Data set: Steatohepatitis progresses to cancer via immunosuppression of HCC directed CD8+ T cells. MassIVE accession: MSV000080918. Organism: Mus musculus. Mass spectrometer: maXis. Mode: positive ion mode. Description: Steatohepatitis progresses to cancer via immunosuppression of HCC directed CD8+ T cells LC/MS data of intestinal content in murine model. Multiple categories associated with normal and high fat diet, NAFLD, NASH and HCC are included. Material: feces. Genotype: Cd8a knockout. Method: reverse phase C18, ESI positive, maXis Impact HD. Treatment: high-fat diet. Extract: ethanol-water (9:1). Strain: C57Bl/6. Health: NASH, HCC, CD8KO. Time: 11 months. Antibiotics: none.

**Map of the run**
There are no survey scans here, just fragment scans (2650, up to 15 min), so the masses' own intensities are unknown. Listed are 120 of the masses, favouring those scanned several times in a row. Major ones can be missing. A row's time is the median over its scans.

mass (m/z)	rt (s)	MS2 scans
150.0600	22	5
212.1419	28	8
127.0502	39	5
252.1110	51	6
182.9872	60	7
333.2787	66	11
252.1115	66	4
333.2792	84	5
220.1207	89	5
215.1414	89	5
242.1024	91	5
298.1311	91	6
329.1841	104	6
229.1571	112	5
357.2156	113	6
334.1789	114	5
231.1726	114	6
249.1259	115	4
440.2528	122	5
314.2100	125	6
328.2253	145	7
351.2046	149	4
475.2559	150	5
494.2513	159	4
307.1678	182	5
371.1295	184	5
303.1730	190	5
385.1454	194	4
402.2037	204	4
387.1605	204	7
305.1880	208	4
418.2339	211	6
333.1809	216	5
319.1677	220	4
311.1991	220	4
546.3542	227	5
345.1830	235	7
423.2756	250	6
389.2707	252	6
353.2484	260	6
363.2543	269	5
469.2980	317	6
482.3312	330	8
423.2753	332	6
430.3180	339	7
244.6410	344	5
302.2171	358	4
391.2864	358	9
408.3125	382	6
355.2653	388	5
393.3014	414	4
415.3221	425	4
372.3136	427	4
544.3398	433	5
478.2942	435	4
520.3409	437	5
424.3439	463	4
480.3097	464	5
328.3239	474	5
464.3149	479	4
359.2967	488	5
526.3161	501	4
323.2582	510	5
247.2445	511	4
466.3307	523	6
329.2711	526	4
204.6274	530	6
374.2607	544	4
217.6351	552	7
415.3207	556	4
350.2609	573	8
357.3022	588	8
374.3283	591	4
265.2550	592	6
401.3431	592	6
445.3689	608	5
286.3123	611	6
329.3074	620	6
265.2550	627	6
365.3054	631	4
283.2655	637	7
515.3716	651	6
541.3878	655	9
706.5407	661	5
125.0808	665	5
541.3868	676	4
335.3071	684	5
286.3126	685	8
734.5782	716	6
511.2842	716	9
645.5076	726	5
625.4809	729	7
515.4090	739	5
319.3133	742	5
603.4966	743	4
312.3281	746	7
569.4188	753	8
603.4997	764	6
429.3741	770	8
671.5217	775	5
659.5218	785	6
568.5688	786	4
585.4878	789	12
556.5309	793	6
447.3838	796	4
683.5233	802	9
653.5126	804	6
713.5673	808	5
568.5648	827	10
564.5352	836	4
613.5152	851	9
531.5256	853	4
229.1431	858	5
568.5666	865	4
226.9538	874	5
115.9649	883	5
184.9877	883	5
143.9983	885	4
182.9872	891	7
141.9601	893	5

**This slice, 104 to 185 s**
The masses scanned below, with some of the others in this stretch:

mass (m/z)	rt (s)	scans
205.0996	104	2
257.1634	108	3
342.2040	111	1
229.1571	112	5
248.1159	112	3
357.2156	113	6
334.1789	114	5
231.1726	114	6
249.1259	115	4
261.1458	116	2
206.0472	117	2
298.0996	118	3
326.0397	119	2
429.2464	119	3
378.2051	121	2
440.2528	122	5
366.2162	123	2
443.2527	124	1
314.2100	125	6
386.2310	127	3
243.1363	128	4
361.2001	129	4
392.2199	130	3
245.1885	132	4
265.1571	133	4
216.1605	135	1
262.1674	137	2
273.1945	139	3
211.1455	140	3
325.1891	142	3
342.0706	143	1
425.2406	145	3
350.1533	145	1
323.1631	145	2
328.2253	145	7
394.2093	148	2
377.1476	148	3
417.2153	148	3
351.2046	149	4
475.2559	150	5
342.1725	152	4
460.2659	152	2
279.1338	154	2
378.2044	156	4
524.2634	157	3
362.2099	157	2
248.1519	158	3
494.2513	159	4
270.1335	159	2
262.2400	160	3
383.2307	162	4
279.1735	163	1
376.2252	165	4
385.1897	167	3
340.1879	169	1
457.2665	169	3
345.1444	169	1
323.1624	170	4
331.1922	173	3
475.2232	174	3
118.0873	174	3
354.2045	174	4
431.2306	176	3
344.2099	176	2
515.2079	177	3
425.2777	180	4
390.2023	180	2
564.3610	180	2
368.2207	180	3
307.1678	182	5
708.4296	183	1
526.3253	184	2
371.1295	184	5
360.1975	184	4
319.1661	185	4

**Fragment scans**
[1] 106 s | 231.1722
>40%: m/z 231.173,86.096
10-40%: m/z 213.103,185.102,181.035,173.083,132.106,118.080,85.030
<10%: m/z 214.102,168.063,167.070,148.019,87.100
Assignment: Composition C11H23N2O3+; not identified further. This scan alone may not settle the call.

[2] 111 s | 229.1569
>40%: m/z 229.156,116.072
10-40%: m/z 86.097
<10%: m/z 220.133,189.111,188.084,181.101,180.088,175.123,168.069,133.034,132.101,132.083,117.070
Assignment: C11H21N2O3+; most likely C11H20N2O3 as [M+H]+. No structure assigned. Likely class: Carboxylic acids and derivatives.
Ranked candidates for C11H20N2O3 [M+H]+: H-Ile-Pro-OH, CCC(C)C(N)C(=O)N1CCCC1C(=O)O 0.22; Leucylproline, CC(C)CC(N)C(=O)N1CCCC1C(=O)O 0.04; none of these 0.74
Assigned peaks: 229.156 = C11H21N2O3+ (precursor); 175.123 = C11H15N2+; 132.083 = C9H10N+; 117.070 = C9H9+; 116.072 = C5H10NO2+; 86.097 = C5H12N+

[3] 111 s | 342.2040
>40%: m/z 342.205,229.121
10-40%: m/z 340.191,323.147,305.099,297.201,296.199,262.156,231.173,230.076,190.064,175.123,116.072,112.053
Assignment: Best ion formula, uncertain: C16H28N3O5+. This ion alone may not settle the call.
Assigned peaks: 342.205 = C16H28N3O5+ (precursor); 296.199 = C15H26N3O3+; 262.156 = C14H20N3O2+; 231.173 = C11H23N2O3+; 229.121 = C10H17N2O4+; 175.123 = C11H15N2+; 116.072 = C5H10NO2+

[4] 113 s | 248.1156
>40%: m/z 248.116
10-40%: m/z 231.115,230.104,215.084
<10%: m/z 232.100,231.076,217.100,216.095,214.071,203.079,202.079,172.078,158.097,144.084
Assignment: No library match. No formula scored well. Precursor loses H2O to 230.104.

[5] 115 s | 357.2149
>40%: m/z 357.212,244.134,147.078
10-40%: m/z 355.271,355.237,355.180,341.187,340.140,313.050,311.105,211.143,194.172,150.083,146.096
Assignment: Composition C16H29N4O5+; not identified further. This scan alone may not settle the call.

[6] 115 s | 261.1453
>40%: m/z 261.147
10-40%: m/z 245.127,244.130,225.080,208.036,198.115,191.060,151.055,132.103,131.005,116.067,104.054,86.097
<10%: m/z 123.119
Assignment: Composition C11H21N2O5+; not identified further. This scan alone may not settle the call.

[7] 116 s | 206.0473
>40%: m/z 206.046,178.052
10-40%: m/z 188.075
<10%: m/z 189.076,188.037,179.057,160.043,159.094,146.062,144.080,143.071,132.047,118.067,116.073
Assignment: [M+H]+ of C10H7NO4, probably xanthurenic acid, O=C(O)c1cc(O)c2cccc(O)c2n1. Likely class: Quinolines and derivatives.
Ranked candidates for C10H7NO4 [M+H]+: xanthurenic acid, O=C(O)c1cc(O)c2cccc(O)c2n1 0.71; none of these 0.29
Assigned peaks: 206.046 = C10H8NO4+ (precursor); 188.037 = C10H6NO3+; 178.052 = C9H8NO3+; 132.047 = C8H6NO+; 118.067 = C8H8N+

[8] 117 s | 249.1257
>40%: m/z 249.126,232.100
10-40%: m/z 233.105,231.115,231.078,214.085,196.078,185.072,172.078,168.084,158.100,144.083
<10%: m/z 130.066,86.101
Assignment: Best ion formula, uncertain: C13H17N2O3+. This scan alone may not settle the call.
Assigned peaks: 249.126 = C13H17N2O3+ (precursor); 232.100 = C13H14NO3+; 231.115 = C13H15N2O2+; 196.078 = C13H10NO+; 185.072 = C11H9N2O+; 172.078 = C11H10NO+; 144.083 = C10H10N+; 130.066 = C9H8N+

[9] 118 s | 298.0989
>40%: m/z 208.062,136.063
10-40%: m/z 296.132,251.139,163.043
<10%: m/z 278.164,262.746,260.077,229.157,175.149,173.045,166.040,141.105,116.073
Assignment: Tentatively 5'-methylthioadenosine, CSCC1OC(n2cnc3c(N)ncnc32)C(O)C1O (C11H15N5O3S, [M+H]+).
Ranked candidates for C11H15N5O3S [M+H]+: 5'-methylthioadenosine, CSCC1OC(n2cnc3c(N)ncnc32)C(O)C1O 0.58; none of these 0.42
Assigned peaks: 208.062 = C11H6N5+; 163.043 = C6H11O3S+; 141.105 = C7H13N2O+; 136.063 = C5H6N5+; 116.073 = C5H10NO2+

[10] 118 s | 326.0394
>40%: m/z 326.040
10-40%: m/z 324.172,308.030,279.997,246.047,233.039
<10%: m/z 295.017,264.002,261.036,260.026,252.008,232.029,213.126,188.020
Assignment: [M+H]+ of C11H11N5O3S2, probably Urothion, CSc1c(C(O)CO)sc2nc3nc(N)[nH]c(=O)c3nc12.
Ranked candidates for C11H11N5O3S2 [M+H]+: Urothion, CSc1c(C(O)CO)sc2nc3nc(N)[nH]c(=O)c3nc12 0.74; none of these 0.26
Assigned peaks: 326.040 = C11H12N5O3S2+ (precursor); 308.030 = C11H10N5O2S2+; 279.997 = C9H6N5O2S2+; 264.002 = C9H6N5OS2+ (*c1sc2nc3nc(N)[nH]c(=O)c3nc2c1SC); 232.029 = C9H6N5OS+

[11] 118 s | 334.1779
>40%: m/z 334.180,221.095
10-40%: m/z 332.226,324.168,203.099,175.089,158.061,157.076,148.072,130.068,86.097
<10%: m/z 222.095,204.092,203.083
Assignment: C17H24N3O4+; most likely C17H23N3O4 as [M+H]+. No structure assigned. This scan alone may not settle the call.
Assigned peaks: 334.180 = C17H24N3O4+ (precursor); 222.095 = C15H12NO+; 203.083 = C11H11N2O2+; 175.089 = C10H11N2O+; 158.061 = C10H8NO+; 157.076 = C10H9N2+; 148.072 = C4H10N3O3+; 86.097 = C5H12N+

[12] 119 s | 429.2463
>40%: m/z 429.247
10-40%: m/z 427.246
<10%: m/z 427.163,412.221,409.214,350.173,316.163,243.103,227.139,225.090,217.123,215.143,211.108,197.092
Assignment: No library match. No formula scored well. Precursor loses NH3 to 412.221.

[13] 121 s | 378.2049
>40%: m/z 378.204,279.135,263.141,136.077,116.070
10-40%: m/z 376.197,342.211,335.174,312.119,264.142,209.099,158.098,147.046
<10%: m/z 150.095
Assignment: C19H28N3O5+; most likely C19H27N3O5 as [M+H]+. No structure assigned. This scan alone may not settle the call.
Ranked candidates for C19H27N3O5 [M+H]+: Val-Tyr-Pro, CC(C)C(N)C(=O)NC(Cc1ccc(O)cc1)C(=O)N1CCCC1C(=O)O 0.24; Tyr-Val-Pro, CC(C)C(NC(=O)C(N)Cc1ccc(O)cc1)C(=O)N1CCCC1C(=O)O 0.16; none of these 0.60
Assigned peaks: 378.204 = C19H28N3O5+ (precursor); 279.135 = C14H19N2O4+; 263.141 = C14H19N2O3+; 158.098 = C11H12N+; 147.046 = C9H7O2+; 136.077 = C8H10NO+; 116.070 = C5H10NO2+

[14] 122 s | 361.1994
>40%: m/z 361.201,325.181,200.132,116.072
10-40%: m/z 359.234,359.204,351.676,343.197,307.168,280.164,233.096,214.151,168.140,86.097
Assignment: Best ion formula, uncertain: C16H29N2O7+. This scan alone may not settle the call.
Assigned peaks: 361.201 = C16H29N2O7+ (precursor); 325.181 = C16H25N2O5+; 307.168 = C16H23N2O4+; 168.140 = C10H18NO+; 116.072 = C5H10NO2+; 86.097 = C5H12N+

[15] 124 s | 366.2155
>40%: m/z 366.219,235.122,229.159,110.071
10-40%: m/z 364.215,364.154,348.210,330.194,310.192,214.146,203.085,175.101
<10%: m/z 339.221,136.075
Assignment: Best ion formula, uncertain: C17H28N5O4+.
Ranked candidates for C17H27N5O4 [M+H]+: CC(C)CC(NC(=O)C1CCCN1C(=O)C(N)Cc1cnc[nH]1)C(=O)O 0.31; CCC(C)C(NC(=O)C1CCCN1C(=O)C(N)Cc1cnc[nH]1)C(=O)O 0.08; none of these 0.61
Assigned peaks: 366.219 = C17H28N5O4+ (precursor); 330.194 = C17H24N5O2+; 310.192 = C14H24N5O3+; 214.146 = C11H20NO3+; 110.071 = C5H8N3+

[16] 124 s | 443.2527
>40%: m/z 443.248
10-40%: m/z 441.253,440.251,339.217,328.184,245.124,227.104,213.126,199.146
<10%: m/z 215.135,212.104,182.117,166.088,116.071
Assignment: C20H35N4O7+; most likely C20H34N4O7 as [M+H]+. No structure assigned. This scan alone may not settle the call.
Assigned peaks: 443.248 = C20H35N4O7+ (precursor); 245.124 = C9H17N4O4+; 227.104 = C10H15N2O4+; 213.126 = C10H17N2O3+; 212.104 = C9H14N3O3+; 199.146 = C10H19N2O2+; 166.088 = C9H12NO2+; 116.071 = C5H10NO2+

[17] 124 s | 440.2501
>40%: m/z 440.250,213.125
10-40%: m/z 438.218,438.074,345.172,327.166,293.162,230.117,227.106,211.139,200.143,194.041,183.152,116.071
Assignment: C20H34N5O6+; most likely C20H33N5O6 as [M+H]+. No structure assigned. This scan alone may not settle the call.
Assigned peaks: 440.250 = C20H34N5O6+ (precursor); 327.166 = C14H23N4O5+; 293.162 = C14H21N4O3+; 213.125 = C10H17N2O3+; 200.143 = C14H18N+; 194.041 = C4H8N3O6+; 183.152 = C10H19N2O+; 116.071 = C5H10NO2+

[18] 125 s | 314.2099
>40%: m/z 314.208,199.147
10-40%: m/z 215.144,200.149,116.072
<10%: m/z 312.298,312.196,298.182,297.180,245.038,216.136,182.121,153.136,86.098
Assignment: C15H28N3O4+; most likely C15H27N3O4 as [M+H]+. No structure assigned. Likely class: Carboxylic acids and derivatives.
Assigned peaks: 314.208 = C15H28N3O4+ (precursor); 297.180 = C15H25N2O4+; 216.136 = C9H18N3O3+; 199.147 = C10H19N2O2+; 182.121 = C10H16NO2+; 116.072 = C5H10NO2+; 86.098 = C5H12N+

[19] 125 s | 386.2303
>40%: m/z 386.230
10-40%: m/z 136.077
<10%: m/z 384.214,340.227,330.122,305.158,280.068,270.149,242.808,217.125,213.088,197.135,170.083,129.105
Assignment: Best ion formula, uncertain: C18H32N3O6+. This scan alone may not settle the call.
Assigned peaks: 386.230 = C18H32N3O6+ (precursor); 340.227 = C17H30N3O4+; 213.088 = C9H13N2O4+; 197.135 = C15H17+; 170.083 = C8H12NO3+; 136.077 = C8H10NO+

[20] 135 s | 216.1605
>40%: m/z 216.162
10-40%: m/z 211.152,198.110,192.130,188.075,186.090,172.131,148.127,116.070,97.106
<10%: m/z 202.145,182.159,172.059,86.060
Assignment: Best ion formula, uncertain: C11H22NO3+.

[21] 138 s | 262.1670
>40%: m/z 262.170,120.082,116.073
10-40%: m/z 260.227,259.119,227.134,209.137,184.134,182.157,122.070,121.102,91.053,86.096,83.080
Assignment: Best ion formula, uncertain: C12H24NO5+. This scan alone may not settle the call.

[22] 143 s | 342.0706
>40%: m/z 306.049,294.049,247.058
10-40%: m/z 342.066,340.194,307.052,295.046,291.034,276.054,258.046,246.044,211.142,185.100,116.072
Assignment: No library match. No formula scored well. Precursor loses 2 H2O to 306.049. Small ions: 116.072 C5H10NO2+.

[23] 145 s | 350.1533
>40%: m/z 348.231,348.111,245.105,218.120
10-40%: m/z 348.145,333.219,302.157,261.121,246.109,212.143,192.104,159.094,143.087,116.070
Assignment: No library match. No formula scored well. Small ions: 116.070 C5H10NO2+.

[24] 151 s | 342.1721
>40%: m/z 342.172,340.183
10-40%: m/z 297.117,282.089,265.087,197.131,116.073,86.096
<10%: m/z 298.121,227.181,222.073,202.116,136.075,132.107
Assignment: Best ion formula, uncertain: C20H24NO4+.

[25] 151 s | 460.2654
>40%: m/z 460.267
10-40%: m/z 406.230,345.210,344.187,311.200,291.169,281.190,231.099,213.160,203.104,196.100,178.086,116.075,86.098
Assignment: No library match. No formula scored well. Small ions: 86.098 C5H12N+. Commonly read as 86.098 (leucine or isoleucine immonium), though other structures fit.

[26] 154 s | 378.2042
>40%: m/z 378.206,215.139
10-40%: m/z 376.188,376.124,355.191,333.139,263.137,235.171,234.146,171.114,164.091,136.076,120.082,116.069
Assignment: C19H28N3O5+; most likely C19H27N3O5 as [M+H]+. No structure assigned. This scan alone may not settle the call.
Ranked candidates for C19H27N3O5 [M+H]+: Tyr-Pro-Val, CC(C)C(NC(=O)C1CCCN1C(=O)C(N)Cc1ccc(O)cc1)C(=O)O 0.16; Tyr-Val-Pro, CC(C)C(NC(=O)C(N)Cc1ccc(O)cc1)C(=O)N1CCCC1C(=O)O 0.10; Val-Tyr-Pro, CC(C)C(N)C(=O)NC(Cc1ccc(O)cc1)C(=O)N1CCCC1C(=O)O 0.03; none of these 0.71
Assigned peaks: 378.206 = C19H28N3O5+ (precursor); 235.171 = C15H23O2+; 234.146 = C9H20N3O4+; 215.139 = C10H19N2O3+; 171.114 = C8H15N2O2+; 136.076 = C8H10NO+; 120.082 = C8H10N+

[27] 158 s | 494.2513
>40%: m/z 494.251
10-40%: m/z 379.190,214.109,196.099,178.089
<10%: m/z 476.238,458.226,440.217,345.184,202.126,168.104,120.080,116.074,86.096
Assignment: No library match. Tentative formulas, best first: C24H36N3O8+, score 0.27. Small ions: 86.096 C5H12N+. Commonly read as 86.096 (leucine or isoleucine immonium), though other structures fit.

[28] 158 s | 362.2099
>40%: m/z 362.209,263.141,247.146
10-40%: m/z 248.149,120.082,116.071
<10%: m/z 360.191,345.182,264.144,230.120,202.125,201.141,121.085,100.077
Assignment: Tentatively Val-Phe-Pro, CC(C)C(N)C(=O)NC(Cc1ccccc1)C(=O)N1CCCC1C(=O)O or a related isomer (C19H27N3O4, [M+H]+).
Assigned peaks: 362.209 = C19H28N3O4+ (precursor); 345.182 = C19H25N2O4+; 263.141 = C14H19N2O3+; 247.146 = C14H19N2O2+; 230.120 = C14H16NO2+; 202.125 = C13H16NO+; 201.141 = C13H17N2+; 120.082 = C8H10N+; 116.071 = C5H10NO2+; 100.077 = C5H10NO+

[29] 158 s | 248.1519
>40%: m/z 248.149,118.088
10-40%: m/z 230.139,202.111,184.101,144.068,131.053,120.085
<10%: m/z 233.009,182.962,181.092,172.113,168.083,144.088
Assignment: Best ion formula, uncertain: C11H22NO5+. This scan alone may not settle the call.
Assigned peaks: 248.149 = C11H22NO5+ (precursor); 230.139 = C11H20NO4+; 202.111 = C9H16NO4+; 144.068 = C6H10NO3+; 118.088 = C5H12NO2+

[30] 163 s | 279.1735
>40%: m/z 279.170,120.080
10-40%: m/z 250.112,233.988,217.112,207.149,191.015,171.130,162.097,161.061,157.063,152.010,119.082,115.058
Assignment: Best ion formula, uncertain: C15H23N2O3+. This scan alone may not settle the call.

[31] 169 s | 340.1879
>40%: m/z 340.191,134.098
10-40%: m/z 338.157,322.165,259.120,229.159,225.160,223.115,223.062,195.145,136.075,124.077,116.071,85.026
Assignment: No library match. Tentative formulas, best first: C16H26N3O5+, score 0.36. Small ions: 116.071 C5H10NO2+.

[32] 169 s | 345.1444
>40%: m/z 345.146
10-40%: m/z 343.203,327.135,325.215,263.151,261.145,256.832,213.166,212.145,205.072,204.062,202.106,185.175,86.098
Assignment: Best ion formula, uncertain: C16H22N2NaO5+. This ion alone may not settle the call.

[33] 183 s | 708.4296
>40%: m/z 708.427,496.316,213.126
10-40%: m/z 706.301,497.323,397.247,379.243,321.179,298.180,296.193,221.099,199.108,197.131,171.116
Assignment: [M+H]+ of C34H57N7O9; probably CC(C)C(NC(=O)C(NC(=O)C1CCCN1C(=O)C(N)C(C)O)C(C)C)C(=O)NC(C(=O)N1CCCC1C(=O)N1CCCC1C(=O)O)C(C)C or a near isomer. Likely class: Polypeptides. This scan alone may not settle the call.
Assigned peaks: 708.427 = C34H58N7O9+ (precursor); 321.179 = C12H25N4O6+; 296.193 = C10H26N5O5+; 213.126 = C10H17N2O3+; 197.131 = C10H17N2O2+; 171.116 = C8H15N2O2+

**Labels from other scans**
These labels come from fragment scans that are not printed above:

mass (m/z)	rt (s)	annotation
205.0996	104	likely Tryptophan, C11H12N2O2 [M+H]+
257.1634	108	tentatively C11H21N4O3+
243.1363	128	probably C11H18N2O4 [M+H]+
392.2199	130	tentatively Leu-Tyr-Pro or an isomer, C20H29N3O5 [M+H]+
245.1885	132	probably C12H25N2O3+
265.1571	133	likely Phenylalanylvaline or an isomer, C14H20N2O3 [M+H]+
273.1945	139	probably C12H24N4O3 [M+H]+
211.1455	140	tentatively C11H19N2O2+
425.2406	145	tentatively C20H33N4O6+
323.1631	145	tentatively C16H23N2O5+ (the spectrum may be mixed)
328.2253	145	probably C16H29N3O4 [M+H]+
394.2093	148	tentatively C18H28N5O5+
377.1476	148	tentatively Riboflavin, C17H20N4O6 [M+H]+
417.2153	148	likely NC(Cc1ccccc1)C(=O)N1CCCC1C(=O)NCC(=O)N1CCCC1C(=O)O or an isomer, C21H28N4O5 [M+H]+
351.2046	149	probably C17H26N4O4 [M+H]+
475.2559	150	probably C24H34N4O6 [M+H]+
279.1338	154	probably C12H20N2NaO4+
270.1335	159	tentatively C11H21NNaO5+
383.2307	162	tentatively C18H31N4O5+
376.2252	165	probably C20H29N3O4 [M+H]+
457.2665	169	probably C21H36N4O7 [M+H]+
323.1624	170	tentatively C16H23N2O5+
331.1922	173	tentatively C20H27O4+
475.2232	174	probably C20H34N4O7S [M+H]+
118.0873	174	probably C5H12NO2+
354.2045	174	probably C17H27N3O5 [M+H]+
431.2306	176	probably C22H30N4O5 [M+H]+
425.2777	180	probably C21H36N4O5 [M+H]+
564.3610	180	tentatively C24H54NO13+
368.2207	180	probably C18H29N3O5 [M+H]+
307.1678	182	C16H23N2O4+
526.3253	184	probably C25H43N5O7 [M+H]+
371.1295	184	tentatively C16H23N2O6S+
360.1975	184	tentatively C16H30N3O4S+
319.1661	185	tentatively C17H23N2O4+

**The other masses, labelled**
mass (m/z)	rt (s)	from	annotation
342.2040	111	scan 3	tentatively C16H28N3O5+
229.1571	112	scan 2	probably C11H20N2O3 [M+H]+
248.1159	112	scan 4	no label
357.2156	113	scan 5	probably C16H29N4O5+
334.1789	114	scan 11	probably C17H23N3O4 [M+H]+
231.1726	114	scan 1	probably C11H23N2O3+
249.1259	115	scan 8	tentatively C13H17N2O3+
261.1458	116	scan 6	probably C11H21N2O5+
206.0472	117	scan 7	likely xanthurenic acid, C10H7NO4 [M+H]+
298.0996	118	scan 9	tentatively 5'-methylthioadenosine, C11H15N5O3S [M+H]+
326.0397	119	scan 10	likely Urothion, C11H11N5O3S2 [M+H]+
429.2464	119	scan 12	no label
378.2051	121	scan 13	probably C19H27N3O5 [M+H]+
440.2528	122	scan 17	probably C20H33N5O6 [M+H]+
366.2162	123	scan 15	tentatively C17H28N5O4+
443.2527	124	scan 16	probably C20H34N4O7 [M+H]+
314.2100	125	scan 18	probably C15H27N3O4 [M+H]+
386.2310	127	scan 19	tentatively C18H32N3O6+
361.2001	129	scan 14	tentatively C16H29N2O7+
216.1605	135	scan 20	tentatively C11H22NO3+
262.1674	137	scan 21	tentatively C12H24NO5+
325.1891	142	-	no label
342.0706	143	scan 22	no label
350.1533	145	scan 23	no label
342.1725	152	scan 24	tentatively C20H24NO4+
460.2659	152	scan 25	no label
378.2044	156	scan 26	probably C19H27N3O5 [M+H]+
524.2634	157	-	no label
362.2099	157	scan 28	tentatively Val-Phe-Pro or an isomer, C19H27N3O4 [M+H]+
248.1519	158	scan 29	tentatively C11H22NO5+
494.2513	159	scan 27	no label
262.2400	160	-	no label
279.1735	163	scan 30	tentatively C15H23N2O3+
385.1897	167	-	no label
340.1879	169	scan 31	no label
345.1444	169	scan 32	tentatively C16H22N2NaO5+
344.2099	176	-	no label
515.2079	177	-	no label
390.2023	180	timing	probably [M+Na]+ of the molecule that gives 368.2207 (C18H29N3O5)
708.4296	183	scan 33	likely CC(C)C(NC(=O)C(NC(=O)C1CCCN1C(=O)C(N)C(C)O)C(C)C)C(=O)NC(C(=O)N1CCCC1C(=O)N1CCCC1C(=O)O)C(C)C or an isomer, C34H57N7O9 [M+H]+

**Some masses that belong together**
- At 180 s, 2 masses probably come from one molecule, C18H29N3O5: 368.2207 [M+H]+ and 390.2023 [M+Na]+.